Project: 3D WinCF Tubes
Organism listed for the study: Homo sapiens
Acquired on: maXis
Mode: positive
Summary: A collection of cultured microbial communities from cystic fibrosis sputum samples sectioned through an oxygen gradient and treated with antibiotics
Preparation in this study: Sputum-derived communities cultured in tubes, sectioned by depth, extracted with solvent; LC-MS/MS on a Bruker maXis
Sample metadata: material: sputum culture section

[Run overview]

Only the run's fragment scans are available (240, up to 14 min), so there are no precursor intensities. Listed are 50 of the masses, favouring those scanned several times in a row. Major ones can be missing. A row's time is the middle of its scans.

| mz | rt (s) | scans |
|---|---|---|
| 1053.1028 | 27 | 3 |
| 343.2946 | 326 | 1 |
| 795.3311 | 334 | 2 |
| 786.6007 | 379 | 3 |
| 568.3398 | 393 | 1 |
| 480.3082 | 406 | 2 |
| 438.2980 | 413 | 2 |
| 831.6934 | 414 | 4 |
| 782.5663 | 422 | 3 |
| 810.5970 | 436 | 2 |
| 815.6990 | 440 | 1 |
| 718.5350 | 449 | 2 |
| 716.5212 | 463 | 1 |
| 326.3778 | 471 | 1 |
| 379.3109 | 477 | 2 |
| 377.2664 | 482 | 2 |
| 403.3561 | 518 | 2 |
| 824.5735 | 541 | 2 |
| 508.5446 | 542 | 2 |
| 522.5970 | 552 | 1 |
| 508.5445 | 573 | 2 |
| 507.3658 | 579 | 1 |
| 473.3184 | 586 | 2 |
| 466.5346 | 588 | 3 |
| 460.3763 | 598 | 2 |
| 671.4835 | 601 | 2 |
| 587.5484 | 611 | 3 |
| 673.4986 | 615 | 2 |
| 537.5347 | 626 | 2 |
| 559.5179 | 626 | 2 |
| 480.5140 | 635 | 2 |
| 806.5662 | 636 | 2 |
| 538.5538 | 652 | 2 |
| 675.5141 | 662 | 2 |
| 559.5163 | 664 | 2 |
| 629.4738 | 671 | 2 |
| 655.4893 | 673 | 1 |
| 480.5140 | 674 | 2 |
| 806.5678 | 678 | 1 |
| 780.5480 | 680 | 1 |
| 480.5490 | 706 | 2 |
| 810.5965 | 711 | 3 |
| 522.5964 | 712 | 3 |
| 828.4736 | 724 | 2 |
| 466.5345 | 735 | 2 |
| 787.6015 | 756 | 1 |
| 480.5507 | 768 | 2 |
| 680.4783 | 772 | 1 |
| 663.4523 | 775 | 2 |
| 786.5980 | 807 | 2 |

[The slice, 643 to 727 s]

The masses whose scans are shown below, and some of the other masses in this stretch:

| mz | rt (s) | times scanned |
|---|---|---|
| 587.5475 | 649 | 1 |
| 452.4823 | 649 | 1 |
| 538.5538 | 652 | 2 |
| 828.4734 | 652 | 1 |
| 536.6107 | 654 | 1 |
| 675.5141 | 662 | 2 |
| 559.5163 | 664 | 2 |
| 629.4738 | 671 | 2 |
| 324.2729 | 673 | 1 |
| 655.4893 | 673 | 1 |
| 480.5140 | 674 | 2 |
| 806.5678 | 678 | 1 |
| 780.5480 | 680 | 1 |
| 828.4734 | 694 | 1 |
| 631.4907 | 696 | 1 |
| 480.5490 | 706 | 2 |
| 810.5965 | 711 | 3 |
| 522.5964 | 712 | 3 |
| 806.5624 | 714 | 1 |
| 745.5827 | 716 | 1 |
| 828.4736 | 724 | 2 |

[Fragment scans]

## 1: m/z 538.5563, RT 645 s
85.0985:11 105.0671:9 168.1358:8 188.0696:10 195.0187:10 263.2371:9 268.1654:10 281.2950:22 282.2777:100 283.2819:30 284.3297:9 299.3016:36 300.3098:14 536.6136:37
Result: Tentative composition C35H72NO2+. Much of the strong signal is not assigned to this ion.

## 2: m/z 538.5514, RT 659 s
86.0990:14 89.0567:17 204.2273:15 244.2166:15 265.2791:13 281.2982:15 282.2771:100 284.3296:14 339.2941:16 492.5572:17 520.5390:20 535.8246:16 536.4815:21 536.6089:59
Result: Losses from the precursor: H2O to 520.5390. Formula: undetermined. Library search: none.

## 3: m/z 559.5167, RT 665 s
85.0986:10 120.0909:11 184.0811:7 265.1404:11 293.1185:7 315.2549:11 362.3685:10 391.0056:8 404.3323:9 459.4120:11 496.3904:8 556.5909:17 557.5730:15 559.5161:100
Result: Tentative composition C34H68N2NaO2+. Another ion of the same compound would help confirm this.

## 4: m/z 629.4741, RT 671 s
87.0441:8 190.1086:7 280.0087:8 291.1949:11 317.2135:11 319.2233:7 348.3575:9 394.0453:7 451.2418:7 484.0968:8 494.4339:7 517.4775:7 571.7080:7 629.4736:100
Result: Tentative composition C37H66NaO6+. Another ion of the same compound would help confirm this.

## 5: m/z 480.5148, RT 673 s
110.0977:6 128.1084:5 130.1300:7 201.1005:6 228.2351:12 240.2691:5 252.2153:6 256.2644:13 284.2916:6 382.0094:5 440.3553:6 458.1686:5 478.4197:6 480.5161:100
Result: Tentative composition C32H66NO+.

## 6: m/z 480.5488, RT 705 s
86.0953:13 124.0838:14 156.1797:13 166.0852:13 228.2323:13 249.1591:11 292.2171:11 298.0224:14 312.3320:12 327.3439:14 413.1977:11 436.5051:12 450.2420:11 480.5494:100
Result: Tentative composition C33H70N+. This scan alone may not settle the call.

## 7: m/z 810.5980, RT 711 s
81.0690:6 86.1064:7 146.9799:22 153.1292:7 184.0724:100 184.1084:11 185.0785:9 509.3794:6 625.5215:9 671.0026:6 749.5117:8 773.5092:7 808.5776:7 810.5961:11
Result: Likely the lipid PC 38:4 (C46H84NO8P, [M+H]+). Confidence 0.74.
Peak assignments: 810.5961 = C46H85NO8P+ precursor | 625.5215 = C41H69O4+ | 184.1084 = C6H19NO3P+ | 184.0724 = C5H15NO4P+ | 81.0690 = C6H9+

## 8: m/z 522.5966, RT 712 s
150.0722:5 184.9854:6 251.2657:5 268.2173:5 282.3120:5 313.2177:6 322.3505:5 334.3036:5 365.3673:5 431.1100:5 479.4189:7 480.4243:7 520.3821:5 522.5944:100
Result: Tentative composition C36H76N+.

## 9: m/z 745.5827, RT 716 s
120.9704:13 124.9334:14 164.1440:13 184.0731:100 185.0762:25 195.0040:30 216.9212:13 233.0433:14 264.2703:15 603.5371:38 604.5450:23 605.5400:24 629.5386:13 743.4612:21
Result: Tentative composition C41H82N2O7P+.
Peak assignments: 184.0731 = C5H15NO4P+ | 164.1440 = C11H18N+

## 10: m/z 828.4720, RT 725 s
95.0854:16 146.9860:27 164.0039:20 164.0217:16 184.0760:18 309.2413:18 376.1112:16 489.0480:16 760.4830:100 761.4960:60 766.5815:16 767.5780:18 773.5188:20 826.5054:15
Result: Low-mass fragments fit 95.0854 C7H11+. Formula: undetermined. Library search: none.

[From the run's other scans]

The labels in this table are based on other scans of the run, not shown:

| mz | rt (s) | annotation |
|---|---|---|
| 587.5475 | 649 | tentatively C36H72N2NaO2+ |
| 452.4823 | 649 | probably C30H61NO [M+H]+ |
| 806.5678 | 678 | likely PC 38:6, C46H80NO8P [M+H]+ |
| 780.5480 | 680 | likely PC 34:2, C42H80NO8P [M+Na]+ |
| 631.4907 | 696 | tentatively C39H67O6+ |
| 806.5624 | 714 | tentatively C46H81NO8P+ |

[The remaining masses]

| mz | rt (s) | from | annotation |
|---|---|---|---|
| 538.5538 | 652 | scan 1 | tentatively C35H72NO2+ (the spectrum may be mixed) |
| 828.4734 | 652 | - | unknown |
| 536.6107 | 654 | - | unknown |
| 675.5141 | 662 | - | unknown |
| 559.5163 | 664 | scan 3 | tentatively C34H68N2NaO2+ |
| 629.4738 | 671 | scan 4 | tentatively C37H66NaO6+ |
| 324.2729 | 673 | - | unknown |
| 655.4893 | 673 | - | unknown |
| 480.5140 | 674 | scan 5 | tentatively C32H66NO+ |
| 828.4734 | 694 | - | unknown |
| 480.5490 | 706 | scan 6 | tentatively C33H70N+ |
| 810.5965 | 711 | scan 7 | likely PC 38:4, C46H84NO8P [M+H]+ |
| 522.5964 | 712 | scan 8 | tentatively C36H76N+ |
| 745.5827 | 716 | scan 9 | tentatively C41H82N2O7P+ |
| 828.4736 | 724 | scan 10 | unknown |